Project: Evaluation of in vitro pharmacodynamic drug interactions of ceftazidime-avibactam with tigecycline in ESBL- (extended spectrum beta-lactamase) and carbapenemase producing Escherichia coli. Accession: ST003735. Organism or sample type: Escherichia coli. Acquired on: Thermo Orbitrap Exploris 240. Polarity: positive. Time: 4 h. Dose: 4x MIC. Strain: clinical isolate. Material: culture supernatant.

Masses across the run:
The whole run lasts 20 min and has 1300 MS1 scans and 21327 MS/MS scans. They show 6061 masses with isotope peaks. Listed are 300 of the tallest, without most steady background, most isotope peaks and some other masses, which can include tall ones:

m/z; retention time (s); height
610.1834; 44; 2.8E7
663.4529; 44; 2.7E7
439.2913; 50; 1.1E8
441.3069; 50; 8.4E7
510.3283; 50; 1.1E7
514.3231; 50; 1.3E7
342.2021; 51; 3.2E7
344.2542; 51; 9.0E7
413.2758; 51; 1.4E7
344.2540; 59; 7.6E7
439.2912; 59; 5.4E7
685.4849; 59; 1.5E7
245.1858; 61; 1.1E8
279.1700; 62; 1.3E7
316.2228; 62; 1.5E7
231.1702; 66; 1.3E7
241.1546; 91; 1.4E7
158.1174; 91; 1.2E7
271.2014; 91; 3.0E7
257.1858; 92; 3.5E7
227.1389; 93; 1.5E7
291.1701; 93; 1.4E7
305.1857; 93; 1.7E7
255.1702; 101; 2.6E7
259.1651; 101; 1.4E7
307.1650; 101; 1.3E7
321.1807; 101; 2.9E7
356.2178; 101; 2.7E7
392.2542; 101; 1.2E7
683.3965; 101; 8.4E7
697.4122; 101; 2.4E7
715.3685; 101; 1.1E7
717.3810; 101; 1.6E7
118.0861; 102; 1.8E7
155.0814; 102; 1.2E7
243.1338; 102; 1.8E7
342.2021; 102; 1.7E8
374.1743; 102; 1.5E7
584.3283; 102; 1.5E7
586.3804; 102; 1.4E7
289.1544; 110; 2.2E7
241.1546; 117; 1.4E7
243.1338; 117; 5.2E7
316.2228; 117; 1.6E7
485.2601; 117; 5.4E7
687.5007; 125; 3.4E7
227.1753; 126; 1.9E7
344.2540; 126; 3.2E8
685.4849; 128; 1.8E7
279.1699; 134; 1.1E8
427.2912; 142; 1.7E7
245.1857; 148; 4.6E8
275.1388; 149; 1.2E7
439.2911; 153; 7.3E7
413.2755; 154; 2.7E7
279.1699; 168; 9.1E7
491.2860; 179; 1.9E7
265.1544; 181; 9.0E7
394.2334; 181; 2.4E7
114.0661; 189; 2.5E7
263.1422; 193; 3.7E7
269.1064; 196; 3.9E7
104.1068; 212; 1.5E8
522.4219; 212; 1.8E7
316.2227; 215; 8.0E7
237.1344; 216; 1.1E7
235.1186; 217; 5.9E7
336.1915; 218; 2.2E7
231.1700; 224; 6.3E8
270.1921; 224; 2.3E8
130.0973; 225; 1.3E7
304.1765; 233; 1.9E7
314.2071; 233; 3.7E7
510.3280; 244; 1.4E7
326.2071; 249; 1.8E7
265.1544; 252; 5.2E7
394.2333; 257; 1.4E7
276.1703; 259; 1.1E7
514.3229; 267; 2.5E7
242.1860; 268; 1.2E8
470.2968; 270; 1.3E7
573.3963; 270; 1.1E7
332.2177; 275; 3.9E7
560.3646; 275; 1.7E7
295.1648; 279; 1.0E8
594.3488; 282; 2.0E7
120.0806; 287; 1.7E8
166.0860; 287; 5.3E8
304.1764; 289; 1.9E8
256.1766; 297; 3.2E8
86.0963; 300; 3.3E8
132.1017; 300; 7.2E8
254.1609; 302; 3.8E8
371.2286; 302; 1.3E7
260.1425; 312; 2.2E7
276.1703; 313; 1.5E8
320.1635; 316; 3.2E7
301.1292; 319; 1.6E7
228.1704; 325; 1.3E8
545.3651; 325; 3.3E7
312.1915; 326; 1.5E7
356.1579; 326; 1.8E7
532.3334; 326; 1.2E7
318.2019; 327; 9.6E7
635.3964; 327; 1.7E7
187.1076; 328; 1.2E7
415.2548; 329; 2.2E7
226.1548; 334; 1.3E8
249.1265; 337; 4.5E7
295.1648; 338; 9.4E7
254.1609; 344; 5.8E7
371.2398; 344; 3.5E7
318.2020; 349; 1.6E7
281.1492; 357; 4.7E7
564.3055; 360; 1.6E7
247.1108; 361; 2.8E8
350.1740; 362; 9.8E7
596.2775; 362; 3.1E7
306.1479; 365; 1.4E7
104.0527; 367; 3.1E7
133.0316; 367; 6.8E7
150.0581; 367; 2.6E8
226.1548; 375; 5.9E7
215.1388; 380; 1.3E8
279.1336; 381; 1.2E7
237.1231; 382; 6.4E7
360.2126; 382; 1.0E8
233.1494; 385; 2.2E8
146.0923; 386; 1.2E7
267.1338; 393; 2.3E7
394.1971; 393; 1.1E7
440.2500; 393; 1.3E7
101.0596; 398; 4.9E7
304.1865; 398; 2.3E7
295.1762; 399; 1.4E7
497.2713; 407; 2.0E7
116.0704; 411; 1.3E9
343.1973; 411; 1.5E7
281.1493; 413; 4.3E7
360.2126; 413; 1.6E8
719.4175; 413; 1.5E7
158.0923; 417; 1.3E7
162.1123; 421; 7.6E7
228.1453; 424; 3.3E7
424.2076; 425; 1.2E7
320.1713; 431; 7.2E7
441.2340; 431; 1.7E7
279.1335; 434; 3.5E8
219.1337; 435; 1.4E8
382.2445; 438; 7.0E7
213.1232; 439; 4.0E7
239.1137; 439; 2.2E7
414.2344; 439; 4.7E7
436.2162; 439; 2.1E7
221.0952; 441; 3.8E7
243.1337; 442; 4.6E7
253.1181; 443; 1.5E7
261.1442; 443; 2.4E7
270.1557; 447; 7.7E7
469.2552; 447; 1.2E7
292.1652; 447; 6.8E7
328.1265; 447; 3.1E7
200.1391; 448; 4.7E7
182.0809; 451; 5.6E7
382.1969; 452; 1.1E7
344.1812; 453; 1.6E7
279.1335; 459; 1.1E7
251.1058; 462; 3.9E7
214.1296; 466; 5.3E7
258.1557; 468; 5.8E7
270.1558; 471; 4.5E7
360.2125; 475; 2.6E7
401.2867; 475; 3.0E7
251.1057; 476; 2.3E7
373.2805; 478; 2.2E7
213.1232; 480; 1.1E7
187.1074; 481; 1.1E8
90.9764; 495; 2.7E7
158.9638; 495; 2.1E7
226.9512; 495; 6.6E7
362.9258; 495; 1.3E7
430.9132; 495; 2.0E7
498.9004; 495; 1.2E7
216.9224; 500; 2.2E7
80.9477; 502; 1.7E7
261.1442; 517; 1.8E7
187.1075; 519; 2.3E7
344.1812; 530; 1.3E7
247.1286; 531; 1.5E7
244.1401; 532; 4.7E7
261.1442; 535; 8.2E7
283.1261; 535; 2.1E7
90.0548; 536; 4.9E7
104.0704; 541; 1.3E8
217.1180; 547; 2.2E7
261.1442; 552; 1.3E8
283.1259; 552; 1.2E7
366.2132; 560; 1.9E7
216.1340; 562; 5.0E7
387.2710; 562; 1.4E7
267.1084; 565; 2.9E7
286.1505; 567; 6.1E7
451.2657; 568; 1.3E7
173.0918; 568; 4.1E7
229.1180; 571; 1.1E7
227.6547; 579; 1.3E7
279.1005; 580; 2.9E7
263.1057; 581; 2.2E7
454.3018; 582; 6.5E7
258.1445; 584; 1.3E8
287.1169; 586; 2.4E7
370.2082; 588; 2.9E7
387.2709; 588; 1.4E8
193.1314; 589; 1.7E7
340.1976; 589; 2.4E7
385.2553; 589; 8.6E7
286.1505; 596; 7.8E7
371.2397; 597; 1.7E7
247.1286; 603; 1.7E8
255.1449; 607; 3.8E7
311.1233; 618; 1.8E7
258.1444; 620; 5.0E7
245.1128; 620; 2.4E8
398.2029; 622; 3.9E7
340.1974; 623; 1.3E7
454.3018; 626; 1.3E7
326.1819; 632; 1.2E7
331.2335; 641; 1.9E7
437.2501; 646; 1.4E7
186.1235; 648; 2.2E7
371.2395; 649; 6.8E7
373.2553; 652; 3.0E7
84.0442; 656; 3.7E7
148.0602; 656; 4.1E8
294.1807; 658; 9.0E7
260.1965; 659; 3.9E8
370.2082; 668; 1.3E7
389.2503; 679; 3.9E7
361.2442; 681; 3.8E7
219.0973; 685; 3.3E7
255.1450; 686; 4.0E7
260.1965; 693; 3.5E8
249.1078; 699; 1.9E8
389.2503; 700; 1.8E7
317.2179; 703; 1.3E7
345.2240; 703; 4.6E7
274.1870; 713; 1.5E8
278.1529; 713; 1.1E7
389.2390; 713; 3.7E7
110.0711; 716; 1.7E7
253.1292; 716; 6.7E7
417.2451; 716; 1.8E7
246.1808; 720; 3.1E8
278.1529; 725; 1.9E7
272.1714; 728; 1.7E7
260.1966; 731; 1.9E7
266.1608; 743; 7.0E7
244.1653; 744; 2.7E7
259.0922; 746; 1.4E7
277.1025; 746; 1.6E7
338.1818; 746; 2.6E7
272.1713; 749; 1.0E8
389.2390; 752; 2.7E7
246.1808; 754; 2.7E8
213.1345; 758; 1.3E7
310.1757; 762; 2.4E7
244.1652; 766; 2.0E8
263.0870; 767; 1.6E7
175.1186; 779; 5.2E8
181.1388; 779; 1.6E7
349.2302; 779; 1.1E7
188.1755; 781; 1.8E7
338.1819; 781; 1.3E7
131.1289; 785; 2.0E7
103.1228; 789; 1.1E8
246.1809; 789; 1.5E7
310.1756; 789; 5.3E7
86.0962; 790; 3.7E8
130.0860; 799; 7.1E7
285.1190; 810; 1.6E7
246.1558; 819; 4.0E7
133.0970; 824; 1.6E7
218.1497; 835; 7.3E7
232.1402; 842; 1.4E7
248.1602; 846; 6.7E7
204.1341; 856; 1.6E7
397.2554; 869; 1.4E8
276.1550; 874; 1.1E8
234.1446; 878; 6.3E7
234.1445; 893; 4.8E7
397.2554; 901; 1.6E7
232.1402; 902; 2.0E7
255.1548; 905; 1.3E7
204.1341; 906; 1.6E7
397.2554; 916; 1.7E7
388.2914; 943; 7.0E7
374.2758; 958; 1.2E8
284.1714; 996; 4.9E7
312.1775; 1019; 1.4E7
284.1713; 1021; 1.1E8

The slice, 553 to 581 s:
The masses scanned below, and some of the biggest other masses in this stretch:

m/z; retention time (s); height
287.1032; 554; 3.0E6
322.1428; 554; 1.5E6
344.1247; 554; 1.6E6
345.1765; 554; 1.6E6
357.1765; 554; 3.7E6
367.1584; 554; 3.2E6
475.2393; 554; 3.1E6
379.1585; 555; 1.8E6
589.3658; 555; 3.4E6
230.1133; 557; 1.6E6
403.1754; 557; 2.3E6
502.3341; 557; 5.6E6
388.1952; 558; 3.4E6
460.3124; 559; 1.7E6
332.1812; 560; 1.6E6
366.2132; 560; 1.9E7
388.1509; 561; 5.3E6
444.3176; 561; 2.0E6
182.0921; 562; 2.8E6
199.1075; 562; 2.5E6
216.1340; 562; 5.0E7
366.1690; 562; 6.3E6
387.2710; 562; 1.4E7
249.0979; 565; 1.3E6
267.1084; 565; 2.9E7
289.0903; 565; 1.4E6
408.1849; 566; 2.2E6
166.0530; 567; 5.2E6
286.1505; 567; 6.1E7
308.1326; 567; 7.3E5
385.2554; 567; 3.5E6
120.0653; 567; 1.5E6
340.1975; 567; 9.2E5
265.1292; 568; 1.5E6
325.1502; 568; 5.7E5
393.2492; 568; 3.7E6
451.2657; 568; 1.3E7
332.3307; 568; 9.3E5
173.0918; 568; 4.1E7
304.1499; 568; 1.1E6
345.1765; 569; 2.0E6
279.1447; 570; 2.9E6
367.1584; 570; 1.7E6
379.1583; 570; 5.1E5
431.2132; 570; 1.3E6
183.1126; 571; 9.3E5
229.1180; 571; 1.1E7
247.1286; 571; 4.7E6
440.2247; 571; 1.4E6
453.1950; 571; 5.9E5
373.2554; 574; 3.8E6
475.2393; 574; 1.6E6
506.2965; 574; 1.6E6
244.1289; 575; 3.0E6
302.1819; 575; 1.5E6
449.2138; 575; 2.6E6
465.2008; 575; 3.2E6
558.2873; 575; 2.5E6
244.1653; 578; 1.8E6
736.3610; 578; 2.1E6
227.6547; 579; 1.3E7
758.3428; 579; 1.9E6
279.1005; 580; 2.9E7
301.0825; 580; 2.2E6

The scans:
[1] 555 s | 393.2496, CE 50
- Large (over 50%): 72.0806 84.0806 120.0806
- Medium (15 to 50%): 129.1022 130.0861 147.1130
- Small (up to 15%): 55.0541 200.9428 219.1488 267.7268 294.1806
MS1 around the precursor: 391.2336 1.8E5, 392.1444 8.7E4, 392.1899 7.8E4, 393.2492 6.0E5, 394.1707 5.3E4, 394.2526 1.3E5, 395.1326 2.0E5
Tentatively valylphenylalanyllysine, CC(C)C(N)C(=O)NC(Cc1ccccc1)C(=O)NC(CCCCN)C(=O)O or a related isomer (C20H32N4O4, [M+H]+). Class: Polypeptides.
Peak formulas, by exact mass:
- 55.0541 C4H7+
- 72.0806 C4H10N+
- 84.0806 C5H10N+
- 120.0806 C8H10N+
- 129.1022 C6H13N2O+
- 130.0861 C6H12NO2+
- 147.1130 C6H15N2O2+
- 219.1488 C13H19N2O+
- 294.1806 C15H24N3O3+

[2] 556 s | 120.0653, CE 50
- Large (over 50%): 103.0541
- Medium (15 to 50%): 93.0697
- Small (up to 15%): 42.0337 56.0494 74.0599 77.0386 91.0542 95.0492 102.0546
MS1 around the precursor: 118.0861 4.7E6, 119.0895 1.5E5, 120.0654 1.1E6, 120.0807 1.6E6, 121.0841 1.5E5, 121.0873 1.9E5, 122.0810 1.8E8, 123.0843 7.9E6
Composition C4H10NO3+; not identified further. The spectrum may be mixed.

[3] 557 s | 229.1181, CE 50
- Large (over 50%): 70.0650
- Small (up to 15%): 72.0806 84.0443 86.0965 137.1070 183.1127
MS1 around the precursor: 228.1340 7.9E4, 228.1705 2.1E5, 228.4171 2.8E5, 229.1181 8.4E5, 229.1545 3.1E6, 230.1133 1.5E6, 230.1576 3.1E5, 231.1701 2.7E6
Likely formula C10H16N2O4 ([M+H]+, ion C10H17N2O4+). Class: Carboxylic acids and derivatives.
Peak formulas, by exact mass:
- 70.0650 C4H8N+
- 72.0806 C4H10N+
- 84.0443 C4H6NO+

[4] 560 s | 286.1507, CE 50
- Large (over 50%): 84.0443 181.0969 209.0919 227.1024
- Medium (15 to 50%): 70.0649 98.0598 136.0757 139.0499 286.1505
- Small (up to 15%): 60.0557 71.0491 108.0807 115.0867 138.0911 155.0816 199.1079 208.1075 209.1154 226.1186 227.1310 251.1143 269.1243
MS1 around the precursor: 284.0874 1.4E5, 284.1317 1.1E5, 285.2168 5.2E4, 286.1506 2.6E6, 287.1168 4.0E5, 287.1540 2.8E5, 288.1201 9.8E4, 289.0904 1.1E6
Likely formula C11H19N5O4 ([M+H]+, ion C11H20N5O4+).
Peak formulas, by exact mass:
- 70.0649 C4H8N+
- 84.0443 C4H6NO+
- 98.0598 C5H8NO+
- 108.0807 C7H10N+
- 115.0867 C5H11N2O+
- 136.0757 C8H10NO+
- 138.0911 C8H12NO+
- 139.0499 C6H7N2O2+
- 155.0816 C7H11N2O2+
- 181.0969 C9H13N2O2+
- 199.1079 C9H15N2O3+
- 208.1075 C10H14N3O2+
- 209.0919 C10H13N2O3+
- 226.1186 C10H16N3O3+
- 227.1024 C10H15N2O4+
- 251.1143 C11H15N4O3+
- 269.1243 C11H17N4O4+
- 286.1505 C11H20N5O4+ (precursor)
Ranked candidates for C11H19N5O4 [M+H]+:
- cyclo(L-arginyl-glutamyl), N=C(N)NCCCC1NC(=O)C(CCC(=O)O)NC1=O: 48%
- none of these: 52%

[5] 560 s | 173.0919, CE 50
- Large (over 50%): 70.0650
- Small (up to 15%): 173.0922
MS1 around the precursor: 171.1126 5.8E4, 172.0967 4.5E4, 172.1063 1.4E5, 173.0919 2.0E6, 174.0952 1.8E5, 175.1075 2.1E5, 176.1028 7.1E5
Likely formula C7H12N2O3 ([M+H]+, ion C7H13N2O3+).
Peak formulas, by exact mass:
- 70.0650 C4H8N+
- 173.0922 C7H13N2O3+ (precursor)
Ranked candidates for C7H12N2O3 [M+H]+:
- H-pro-gly-oh, O=C(O)CNC(=O)C1CCCN1: 24%
- Glycyl-L-proline, NCC(=O)N1CCCC1C(=O)O: 16%
- none of these: 60%

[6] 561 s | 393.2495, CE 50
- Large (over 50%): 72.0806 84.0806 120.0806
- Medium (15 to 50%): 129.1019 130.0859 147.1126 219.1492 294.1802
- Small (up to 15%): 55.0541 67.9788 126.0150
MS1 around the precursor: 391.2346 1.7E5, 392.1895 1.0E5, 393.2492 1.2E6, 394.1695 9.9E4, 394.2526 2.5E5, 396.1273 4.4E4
Tentatively valylphenylalanyllysine, CC(C)C(N)C(=O)NC(Cc1ccccc1)C(=O)NC(CCCCN)C(=O)O or a related isomer (C20H32N4O4, [M+H]+). Class: Polypeptides.
Peak formulas, by exact mass:
- 55.0541 C4H7+
- 72.0806 C4H10N+
- 84.0806 C5H10N+
- 120.0806 C8H10N+
- 129.1019 C6H13N2O+
- 130.0859 C6H12NO2+
- 147.1126 C6H15N2O2+
- 219.1492 C13H19N2O+
- 294.1802 C15H24N3O3+

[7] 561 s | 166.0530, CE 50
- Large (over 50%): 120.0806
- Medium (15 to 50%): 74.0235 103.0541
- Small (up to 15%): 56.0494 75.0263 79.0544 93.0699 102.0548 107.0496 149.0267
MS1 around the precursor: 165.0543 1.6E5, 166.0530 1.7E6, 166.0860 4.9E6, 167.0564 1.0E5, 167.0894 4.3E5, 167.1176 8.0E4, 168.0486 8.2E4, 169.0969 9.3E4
Tentative composition C5H12NO3S+. A better scan would help confirm this. Some main peaks are unassigned, so the spectrum may be mixed. The spectrum may be mixed.

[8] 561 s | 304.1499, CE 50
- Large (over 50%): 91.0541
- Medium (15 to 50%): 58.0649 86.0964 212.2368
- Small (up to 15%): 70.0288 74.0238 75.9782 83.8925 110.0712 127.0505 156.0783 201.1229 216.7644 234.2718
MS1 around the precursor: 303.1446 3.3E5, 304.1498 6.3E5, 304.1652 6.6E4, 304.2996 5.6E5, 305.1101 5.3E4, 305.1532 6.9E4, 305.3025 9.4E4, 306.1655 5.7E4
Likely formula C12H21N3O6 ([M+H]+, ion C12H22N3O6+).
Peak formulas, by exact mass:
- 58.0649 C3H8N+
- 70.0288 C3H4NO+
- 74.0238 C2H4NO2+
- 86.0964 C5H12N+
- 91.0541 C7H7+
- 110.0712 C5H8N3+
- 127.0505 C5H7N2O2+
- 201.1229 C9H17N2O3+

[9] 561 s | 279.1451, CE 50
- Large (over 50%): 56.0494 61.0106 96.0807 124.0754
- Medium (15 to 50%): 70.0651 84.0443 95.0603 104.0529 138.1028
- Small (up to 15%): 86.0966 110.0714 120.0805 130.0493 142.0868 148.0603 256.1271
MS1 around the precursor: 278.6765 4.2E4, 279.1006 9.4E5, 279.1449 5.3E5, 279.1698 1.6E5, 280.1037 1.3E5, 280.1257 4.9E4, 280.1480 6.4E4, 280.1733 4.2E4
Tentative composition C13H19N4O3+. The spectrum may be mixed.
Peak formulas, by exact mass:
- 56.0494 C3H6N+
- 70.0651 C4H8N+
- 84.0443 C4H6NO+
- 86.0966 C5H12N+
- 95.0603 C5H7N2+
- 96.0807 C6H10N+
- 110.0714 C5H8N3+
- 120.0805 C8H10N+
- 124.0754 C7H10NO+
- 130.0493 C5H8NO3+
- 138.1028 C7H12N3+
- 142.0868 C7H12NO2+
Ranked candidates for C13H20N4O4 [M+H-H2O]+:
- O=C(O)C(Cc1cnc[nH]1)NCCN1CCCC1C(=O)O: 22%
- none of these: 78%

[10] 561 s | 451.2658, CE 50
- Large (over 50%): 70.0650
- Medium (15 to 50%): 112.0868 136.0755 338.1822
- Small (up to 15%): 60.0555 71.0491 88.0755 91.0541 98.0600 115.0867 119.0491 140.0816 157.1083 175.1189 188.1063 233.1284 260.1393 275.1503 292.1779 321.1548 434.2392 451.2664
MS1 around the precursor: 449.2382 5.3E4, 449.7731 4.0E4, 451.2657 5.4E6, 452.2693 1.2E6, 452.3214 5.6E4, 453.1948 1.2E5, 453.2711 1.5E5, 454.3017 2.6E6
Tentatively Arg-Tyr-Ile, CCC(C)C(NC(=O)C(Cc1ccc(O)cc1)NC(=O)C(N)CCCN=C(N)N)C(=O)O or a related isomer (C21H34N6O5, [M+H]+). Class: Polypeptides.
Peak formulas, by exact mass:
- 70.0650 C4H8N+
- 71.0491 C4H7O+
- 112.0868 C5H10N3+
- 136.0755 C8H10NO+
- 140.0816 C6H10N3O+
- 157.1083 C6H13N4O+
- 233.1284 C13H17N2O2+
- 275.1503 C14H19N4O2+
- 321.1548 C15H21N4O4+
- 338.1822 C15H24N5O4+
- 434.2392 C21H32N5O5+
- 451.2664 C21H35N6O5+ (precursor)

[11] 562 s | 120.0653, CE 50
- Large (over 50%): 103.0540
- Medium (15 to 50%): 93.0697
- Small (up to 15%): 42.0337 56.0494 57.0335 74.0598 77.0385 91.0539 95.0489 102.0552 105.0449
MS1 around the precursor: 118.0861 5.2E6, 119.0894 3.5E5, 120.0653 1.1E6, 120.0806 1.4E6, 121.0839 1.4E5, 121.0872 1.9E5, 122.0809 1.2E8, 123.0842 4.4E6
Composition C4H10NO3+; not identified further. The spectrum may be mixed.

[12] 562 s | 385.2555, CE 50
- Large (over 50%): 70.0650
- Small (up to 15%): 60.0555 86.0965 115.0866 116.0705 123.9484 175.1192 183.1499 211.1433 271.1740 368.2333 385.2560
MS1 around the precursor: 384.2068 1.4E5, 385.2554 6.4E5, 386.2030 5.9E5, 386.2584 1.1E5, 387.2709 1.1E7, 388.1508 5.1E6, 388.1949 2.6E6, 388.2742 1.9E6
Likely formula C17H32N6O4 ([M+H]+, ion C17H33N6O4+). Class: Polypeptides.
Peak formulas, by exact mass:
- 70.0650 C4H8N+
- 86.0965 C5H12N+
- 116.0705 C5H10NO2+
- 175.1192 C6H15N4O2+
- 183.1499 C10H19N2O+
- 385.2560 C17H33N6O4+ (precursor)
Ranked candidates for C17H32N6O4 [M+H]+:
- prolylisoleucylarginine, CCC(C)C(NC(=O)C1CCCN1)C(=O)NC(CCCN=C(N)N)C(=O)O: 34%
- Pro-Leu-Arg, CC(C)CC(NC(=O)C1CCCN1)C(=O)NC(CCCN=C(N)N)C(=O)O: 5%
- none of these: 61%

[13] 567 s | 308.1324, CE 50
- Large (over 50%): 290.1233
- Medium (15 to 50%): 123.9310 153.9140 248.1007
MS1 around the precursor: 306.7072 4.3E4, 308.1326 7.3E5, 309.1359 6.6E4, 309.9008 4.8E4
Appears at about the same time as scan 4, and together they fit one molecule, C11H19N5O4, as [M+H]+ there and [M+Na]+ here. That would make the ion C11H19N5NaO4+.

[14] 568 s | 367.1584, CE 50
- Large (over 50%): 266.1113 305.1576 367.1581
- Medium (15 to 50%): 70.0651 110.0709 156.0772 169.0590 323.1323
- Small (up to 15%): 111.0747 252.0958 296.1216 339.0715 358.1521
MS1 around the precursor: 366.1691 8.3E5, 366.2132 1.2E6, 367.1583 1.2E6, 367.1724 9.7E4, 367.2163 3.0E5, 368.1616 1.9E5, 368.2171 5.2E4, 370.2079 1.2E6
Comes out with scan 5, and together they fit one molecule, C7H12N2O3, as [M+H]+ there and [2M+Na]+ here. The ion is then C14H24N4NaO6+.
Peak formulas, by exact mass:
- 70.0651 C4H8N+
- 110.0709 C5H8N3+
- 156.0772 C6H10N3O2+
- 169.0590 C5H10N2NaO3+
- 252.0958 C9H15N3NaO4+
- 266.1113 C10H17N3NaO4+
- 296.1216 C11H19N3NaO5+
- 305.1576 C13H22N4NaO3+
- 323.1323 C12H20N4NaO5+
- 367.1581 C14H24N4NaO6+ (precursor)

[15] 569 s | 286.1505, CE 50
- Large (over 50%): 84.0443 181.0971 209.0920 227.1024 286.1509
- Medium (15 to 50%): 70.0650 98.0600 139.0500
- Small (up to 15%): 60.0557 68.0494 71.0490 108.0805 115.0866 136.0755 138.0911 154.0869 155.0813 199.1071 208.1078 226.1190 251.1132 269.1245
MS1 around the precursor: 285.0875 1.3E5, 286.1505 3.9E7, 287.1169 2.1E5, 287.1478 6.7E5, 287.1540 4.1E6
Composition C11H20N5O4+; not identified further. Class: Carboxylic acids and derivatives.
Peak formulas, by exact mass:
- 70.0650 C4H8N+
- 71.0490 C4H7O+
- 84.0443 C4H6NO+
- 98.0600 C5H8NO+
- 108.0805 C7H10N+
- 136.0755 C8H10NO+
- 138.0911 C8H12NO+
- 139.0500 C6H7N2O2+
- 155.0813 C7H11N2O2+
- 181.0971 C9H13N2O2+
- 208.1078 C10H14N3O2+
- 209.0920 C10H13N2O3+
- 226.1190 C10H16N3O3+
- 227.1024 C10H15N2O4+
- 251.1132 C11H15N4O3+
- 269.1245 C11H17N4O4+
- 286.1509 C11H20N5O4+ (precursor)

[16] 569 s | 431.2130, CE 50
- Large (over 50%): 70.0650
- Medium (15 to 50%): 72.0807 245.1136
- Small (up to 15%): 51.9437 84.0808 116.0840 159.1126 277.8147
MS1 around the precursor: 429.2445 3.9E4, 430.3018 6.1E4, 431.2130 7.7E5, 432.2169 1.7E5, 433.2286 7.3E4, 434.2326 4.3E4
Likely formula C18H30N4O8 ([M+H]+, ion C18H31N4O8+).
Peak formulas, by exact mass:
- 70.0650 C4H8N+
- 72.0807 C4H10N+
- 84.0808 C5H10N+
- 159.1126 C7H15N2O2+
- 245.1136 C10H17N2O5+
Ranked candidates for C18H30N4O8 [M+H]+:
- CC(C)C(NC(=O)C(N)CO)C(=O)N1CCCC1C(=O)NC(CCC(=O)O)C(=O)O (in silico): 15%
- none of these: 85%

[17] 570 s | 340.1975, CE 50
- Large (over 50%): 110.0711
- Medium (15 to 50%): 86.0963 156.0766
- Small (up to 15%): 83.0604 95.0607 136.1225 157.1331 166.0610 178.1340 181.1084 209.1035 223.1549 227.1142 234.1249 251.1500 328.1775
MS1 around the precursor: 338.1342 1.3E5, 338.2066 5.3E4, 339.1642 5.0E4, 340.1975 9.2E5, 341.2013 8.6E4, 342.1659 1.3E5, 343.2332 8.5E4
Likely formula C15H25N5O4 ([M+H]+, ion C15H26N5O4+). Class: Polypeptides.
Peak formulas, by exact mass:
- 86.0963 C5H12N+
- 95.0607 C5H7N2+
- 110.0711 C5H8N3+
- 156.0766 C6H10N3O2+
- 157.1331 C8H17N2O+
- 166.0610 C7H8N3O2+
- 178.1340 C10H16N3+
- 209.1035 C9H13N4O2+
- 227.1142 C9H15N4O3+
- 251.1500 C12H19N4O2+
Ranked candidates for C15H25N5O4 [M+H]+:
- CCC(C)C(N)C(=O)NC(Cc1cnc[nH]1)C(=O)NC(C)C(=O)O: 46%
- CC(C)CC(N)C(=O)NC(Cc1cnc[nH]1)C(=O)NC(C)C(=O)O: 4%
- none of these: 50%

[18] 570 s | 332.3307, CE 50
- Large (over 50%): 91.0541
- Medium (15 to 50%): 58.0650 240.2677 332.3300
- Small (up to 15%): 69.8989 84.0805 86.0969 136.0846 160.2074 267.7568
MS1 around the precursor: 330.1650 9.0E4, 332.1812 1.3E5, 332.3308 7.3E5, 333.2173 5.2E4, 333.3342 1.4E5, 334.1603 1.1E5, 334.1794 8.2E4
Composition C23H42N+; not identified further. Class: Benzene and substituted derivatives.
Peak formulas, by exact mass:
- 58.0650 C3H8N+
- 91.0541 C7H7+
- 240.2677 C16H34N+
- 332.3300 C23H42N+ (precursor)

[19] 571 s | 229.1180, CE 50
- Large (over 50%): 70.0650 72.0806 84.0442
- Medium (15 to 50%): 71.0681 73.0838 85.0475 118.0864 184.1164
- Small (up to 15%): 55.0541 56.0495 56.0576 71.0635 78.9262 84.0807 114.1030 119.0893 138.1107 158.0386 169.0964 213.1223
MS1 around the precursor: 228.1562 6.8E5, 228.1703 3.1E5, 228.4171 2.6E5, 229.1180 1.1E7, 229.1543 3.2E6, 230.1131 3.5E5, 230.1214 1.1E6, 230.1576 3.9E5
Composition C10H17N2O4+; not identified further. Class: Carboxylic acids and derivatives.
Peak formulas, by exact mass:
- 55.0541 C4H7+
- 70.0650 C4H8N+
- 72.0806 C4H10N+
- 84.0442 C4H6NO+
- 84.0807 C5H10N+
- 118.0864 C5H12NO2+
- 169.0964 C8H13N2O2+

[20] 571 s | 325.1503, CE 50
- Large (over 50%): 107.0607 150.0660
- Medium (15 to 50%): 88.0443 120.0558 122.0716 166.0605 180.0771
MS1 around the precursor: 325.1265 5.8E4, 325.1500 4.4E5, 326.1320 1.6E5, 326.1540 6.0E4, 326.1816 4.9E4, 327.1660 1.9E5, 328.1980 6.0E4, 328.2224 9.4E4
Composition C14H21N4O5+; not identified further.
Peak formulas, by exact mass:
- 107.0607 C6H7N2+
- 120.0558 C6H6N3+
- 122.0716 C6H8N3+
- 150.0660 C7H8N3O+
- 166.0605 C7H8N3O2+
- 180.0771 C8H10N3O2+

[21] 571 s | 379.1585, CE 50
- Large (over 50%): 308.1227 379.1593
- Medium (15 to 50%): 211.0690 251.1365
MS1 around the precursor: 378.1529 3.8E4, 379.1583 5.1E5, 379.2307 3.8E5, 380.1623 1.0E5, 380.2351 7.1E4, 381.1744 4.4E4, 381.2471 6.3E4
Likely formula C15H24N4O6 ([M+Na]+, ion C15H24N4NaO6+). This ion alone may not settle the call.
Peak formulas, by exact mass:
- 211.0690 C7H12N2NaO4+
- 251.1365 C11H20N2NaO3+
- 379.1593 C15H24N4NaO6+ (precursor)

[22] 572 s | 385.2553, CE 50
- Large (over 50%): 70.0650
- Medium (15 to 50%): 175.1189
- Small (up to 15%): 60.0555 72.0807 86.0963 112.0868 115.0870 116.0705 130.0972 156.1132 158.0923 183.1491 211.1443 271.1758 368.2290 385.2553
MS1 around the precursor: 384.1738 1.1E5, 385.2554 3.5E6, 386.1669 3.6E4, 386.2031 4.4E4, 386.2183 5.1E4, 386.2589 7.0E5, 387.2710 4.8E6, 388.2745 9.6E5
Likely formula C17H32N6O4 ([M+H]+, ion C17H33N6O4+).
Peak formulas, by exact mass:
- 70.0650 C4H8N+
- 86.0963 C5H12N+
- 116.0705 C5H10NO2+
- 158.0923 C6H12N3O2+
- 175.1189 C6H15N4O2+
- 183.1491 C10H19N2O+
- 385.2553 C17H33N6O4+ (precursor)
Ranked candidates for C17H32N6O4 [M+H]+:
- prolylisoleucylarginine, CCC(C)C(NC(=O)C1CCCN1)C(=O)NC(CCCN=C(N)N)C(=O)O: 34%
- Pro-Leu-Arg, CC(C)CC(NC(=O)C1CCCN1)C(=O)NC(CCCN=C(N)N)C(=O)O: 5%
- none of these: 61%

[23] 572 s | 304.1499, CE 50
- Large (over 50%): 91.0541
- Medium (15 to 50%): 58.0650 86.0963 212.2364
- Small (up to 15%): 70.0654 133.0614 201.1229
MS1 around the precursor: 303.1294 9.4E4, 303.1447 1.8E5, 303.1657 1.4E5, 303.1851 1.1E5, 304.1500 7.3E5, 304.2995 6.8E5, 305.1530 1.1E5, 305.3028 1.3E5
Likely formula C12H21N3O6 ([M+H]+, ion C12H22N3O6+).
Peak formulas, by exact mass:
- 58.0650 C3H8N+
- 70.0654 C4H8N+
- 86.0963 C5H12N+
- 91.0541 C7H7+
- 133.0614 C4H9N2O3+
- 201.1229 C9H17N2O3+

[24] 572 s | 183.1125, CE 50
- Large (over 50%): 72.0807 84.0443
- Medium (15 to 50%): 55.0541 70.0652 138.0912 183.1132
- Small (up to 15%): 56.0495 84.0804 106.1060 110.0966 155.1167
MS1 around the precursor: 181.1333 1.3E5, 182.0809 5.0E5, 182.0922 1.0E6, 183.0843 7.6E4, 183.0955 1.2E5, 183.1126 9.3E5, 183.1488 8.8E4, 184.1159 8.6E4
Composition C9H15N2O2+; not identified further. Class: Carboxylic acids and derivatives.
Peak formulas, by exact mass:
- 55.0541 C4H7+
- 56.0495 C3H6N+
- 70.0652 C4H8N+
- 72.0807 C4H10N+
- 84.0443 C4H6NO+
- 110.0966 C7H12N+
- 138.0912 C8H12NO+
- 183.1132 C9H15N2O2+ (precursor)

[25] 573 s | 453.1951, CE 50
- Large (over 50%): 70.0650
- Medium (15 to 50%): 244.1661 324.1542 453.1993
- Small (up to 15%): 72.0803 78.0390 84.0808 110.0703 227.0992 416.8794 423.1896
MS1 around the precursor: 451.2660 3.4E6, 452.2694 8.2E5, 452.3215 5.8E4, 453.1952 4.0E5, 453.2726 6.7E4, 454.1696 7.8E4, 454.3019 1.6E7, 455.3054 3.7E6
Elutes with scan 16, and the two masses fit one molecule, C18H30N4O8, as [M+H]+ there and [M+Na]+ here. The ion is then C18H30N4NaO8+.
Peak formulas, by exact mass:
- 70.0650 C4H8N+
- 72.0803 C4H10N+
- 84.0808 C5H10N+
- 453.1993 C18H30N4NaO8+ (precursor)

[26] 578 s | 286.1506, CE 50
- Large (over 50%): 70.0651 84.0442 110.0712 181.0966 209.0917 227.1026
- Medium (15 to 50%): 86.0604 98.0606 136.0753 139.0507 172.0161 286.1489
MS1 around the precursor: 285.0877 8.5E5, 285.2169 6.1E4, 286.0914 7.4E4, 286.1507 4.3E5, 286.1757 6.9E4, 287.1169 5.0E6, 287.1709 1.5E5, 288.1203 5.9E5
Likely formula C11H19N5O4 ([M+H]+, ion C11H20N5O4+). Class: Carboxylic acids and derivatives.
Peak formulas, by exact mass:
- 70.0651 C4H8N+
- 84.0442 C4H6NO+
- 86.0604 C4H8NO+
- 98.0606 C5H8NO+
- 110.0712 C5H8N3+
- 136.0753 C8H10NO+
- 139.0507 C6H7N2O2+
- 181.0966 C9H13N2O2+
- 209.0917 C10H13N2O3+
- 227.1026 C10H15N2O4+
- 286.1489 C11H20N5O4+ (precursor)
Ranked candidates for C11H19N5O4 [M+H]+:
- cyclo(L-arginyl-glutamyl), N=C(N)NCCCC1NC(=O)C(CCC(=O)O)NC1=O: 40%
- NC(N)=NCCCC(NC(=O)C1CCC(=O)N1)C(=O)O: 4%
- none of these: 56%

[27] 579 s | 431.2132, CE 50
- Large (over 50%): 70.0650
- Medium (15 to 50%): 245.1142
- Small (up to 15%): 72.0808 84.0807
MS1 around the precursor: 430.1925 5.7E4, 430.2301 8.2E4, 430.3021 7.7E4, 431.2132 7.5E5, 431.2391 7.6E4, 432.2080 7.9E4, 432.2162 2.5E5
Likely formula C18H30N4O8 ([M+H]+, ion C18H31N4O8+).
Peak formulas, by exact mass:
- 70.0650 C4H8N+
- 72.0808 C4H10N+
- 84.0807 C5H10N+
Ranked candidates for C18H30N4O8 [M+H]+:
- CC(C)C(NC(=O)C(N)CO)C(=O)N1CCCC1C(=O)NC(CCC(=O)O)C(=O)O (in silico): 15%
- none of these: 85%

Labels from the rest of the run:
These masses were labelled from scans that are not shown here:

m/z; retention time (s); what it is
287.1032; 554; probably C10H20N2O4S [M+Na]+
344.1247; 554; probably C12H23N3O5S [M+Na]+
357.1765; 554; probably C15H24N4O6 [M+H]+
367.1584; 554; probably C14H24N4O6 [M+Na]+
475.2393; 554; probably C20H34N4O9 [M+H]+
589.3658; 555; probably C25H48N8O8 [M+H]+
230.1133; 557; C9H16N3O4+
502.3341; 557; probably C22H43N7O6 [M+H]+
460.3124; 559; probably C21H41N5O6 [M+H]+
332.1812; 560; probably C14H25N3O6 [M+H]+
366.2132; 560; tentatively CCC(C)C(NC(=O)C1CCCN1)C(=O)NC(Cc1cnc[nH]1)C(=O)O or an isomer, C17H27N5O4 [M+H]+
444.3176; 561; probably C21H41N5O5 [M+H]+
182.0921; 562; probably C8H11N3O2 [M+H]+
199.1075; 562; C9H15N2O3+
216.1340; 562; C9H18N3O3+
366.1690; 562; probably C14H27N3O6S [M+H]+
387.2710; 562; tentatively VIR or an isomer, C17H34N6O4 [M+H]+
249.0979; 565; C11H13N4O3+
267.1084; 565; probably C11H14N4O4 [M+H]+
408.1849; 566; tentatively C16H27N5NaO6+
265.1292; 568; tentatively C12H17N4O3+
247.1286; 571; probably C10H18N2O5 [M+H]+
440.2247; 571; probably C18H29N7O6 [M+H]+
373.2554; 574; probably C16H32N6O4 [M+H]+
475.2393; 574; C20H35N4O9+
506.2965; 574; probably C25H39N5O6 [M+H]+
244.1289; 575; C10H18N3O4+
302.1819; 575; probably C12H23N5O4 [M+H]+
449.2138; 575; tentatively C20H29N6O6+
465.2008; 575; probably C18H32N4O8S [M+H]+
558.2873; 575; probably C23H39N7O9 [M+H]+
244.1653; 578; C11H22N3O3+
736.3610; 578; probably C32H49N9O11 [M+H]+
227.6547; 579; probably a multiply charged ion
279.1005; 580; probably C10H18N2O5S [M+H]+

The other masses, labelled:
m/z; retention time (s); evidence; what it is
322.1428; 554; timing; probably [M+H]+ of the molecule that gives 344.1247 (C12H23N3O5S)
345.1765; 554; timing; probably [M+H]+ of the molecule that gives 367.1584 (C14H24N4O6)
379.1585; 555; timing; probably [M+Na]+ of the molecule that gives 357.1765 (C15H24N4O6)
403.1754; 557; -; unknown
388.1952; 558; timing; probably [M+Na]+ of the molecule that gives 366.2132 (C17H27N5O4)
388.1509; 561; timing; probably [M+Na]+ of the molecule that gives 366.1690 (C14H27N3O6S)
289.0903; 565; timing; probably [M+Na]+ of the molecule that gives 267.1084 (C11H14N4O4)
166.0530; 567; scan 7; tentatively C5H12NO3S+ (the spectrum may be mixed)
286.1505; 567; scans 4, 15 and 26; probably C11H19N5O4 [M+H]+
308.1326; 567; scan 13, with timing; probably [M+Na]+ of the molecule that gives 286.1505 (C11H19N5O4)
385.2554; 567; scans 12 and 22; probably C17H32N6O4 [M+H]+
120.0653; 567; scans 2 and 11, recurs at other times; probably C4H10NO3+ (the spectrum may be mixed) (perhaps background, or a peak's tail)
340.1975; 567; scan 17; probably C15H25N5O4 [M+H]+
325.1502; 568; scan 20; C14H21N4O5+
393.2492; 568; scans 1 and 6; tentatively valylphenylalanyllysine or an isomer, C20H32N4O4 [M+H]+
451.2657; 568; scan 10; tentatively Arg-Tyr-Ile or an isomer, C21H34N6O5 [M+H]+
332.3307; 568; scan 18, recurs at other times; C23H42N+ (perhaps background, or a peak's tail)
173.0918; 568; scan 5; probably C7H12N2O3 [M+H]+
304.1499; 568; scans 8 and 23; probably C12H21N3O6 [M+H]+
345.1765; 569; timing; probably [2M+H]+ of the molecule that gives 173.0918 (C7H12N2O3)
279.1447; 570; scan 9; tentatively C13H19N4O3+ (the spectrum may be mixed)
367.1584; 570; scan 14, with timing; probably [2M+Na]+ of the molecule that gives 173.0918 (C7H12N2O3)
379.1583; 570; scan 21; probably C15H24N4O6 [M+Na]+
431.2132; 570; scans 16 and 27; probably C18H30N4O8 [M+H]+
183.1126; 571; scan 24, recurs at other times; C9H15N2O2+ (perhaps background, or a peak's tail)
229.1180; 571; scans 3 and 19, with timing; probably [M+H-H2O]+ of the molecule that gives 247.1286 (C10H18N2O5)
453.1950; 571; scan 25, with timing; probably [M+Na]+ of the molecule that gives 431.2132 (C18H30N4O8)
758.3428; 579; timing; probably [M+Na]+ of the molecule that gives 736.3610 (C32H49N9O11)
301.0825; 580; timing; probably [M+Na]+ of the molecule that gives 279.1005 (C10H18N2O5S)

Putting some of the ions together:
- At 554 s, 2 masses probably come from one molecule, C15H24N4O6: 357.1765 [M+H]+ and 379.1585 [M+Na]+.
- At 554 s, 2 masses probably come from one molecule, C14H24N4O6: 367.1584 [M+Na]+ and 345.1765 [M+H]+.
- At 554 s, 2 masses probably come from one molecule, C12H23N3O5S: 344.1247 [M+Na]+ and 322.1428 [M+H]+.
- At 560 s, 2 masses probably come from one molecule, tentatively CCC(C)C(NC(=O)C1CCCN1)C(=O)NC(Cc1cnc[nH]1)C(=O)O or an isomer (C17H27N5O4): 366.2132 [M+H]+ and 388.1952 [M+Na]+.
- At 562 s, 2 masses probably come from one molecule, C14H27N3O6S: 366.1690 [M+H]+ and 388.1509 [M+Na]+.
- At 565 s, 2 masses probably come from one molecule, C11H14N4O4: 267.1084 [M+H]+ and 289.0903 [M+Na]+.
- At 567 s, 2 masses probably come from one molecule, C11H19N5O4: 286.1505 [M+H]+ and 308.1326 [M+Na]+.
- At 568 s, 3 masses probably come from one molecule, C7H12N2O3: 173.0918 [M+H]+, 345.1765 [2M+H]+ and 367.1584 [2M+Na]+.
- At 570 s, 2 masses probably come from one molecule, C18H30N4O8: 431.2132 [M+H]+ and 453.1950 [M+Na]+.
- At 571 s, 2 masses probably come from one molecule, C10H18N2O5: 247.1286 [M+H]+ and 229.1180 [M+H-H2O]+.
- At 578 s, 2 masses probably come from one molecule, C32H49N9O11: 736.3610 [M+H]+ and 758.3428 [M+Na]+.
- At 580 s, 2 masses probably come from one molecule, C10H18N2O5S: 279.1005 [M+H]+ and 301.0825 [M+Na]+.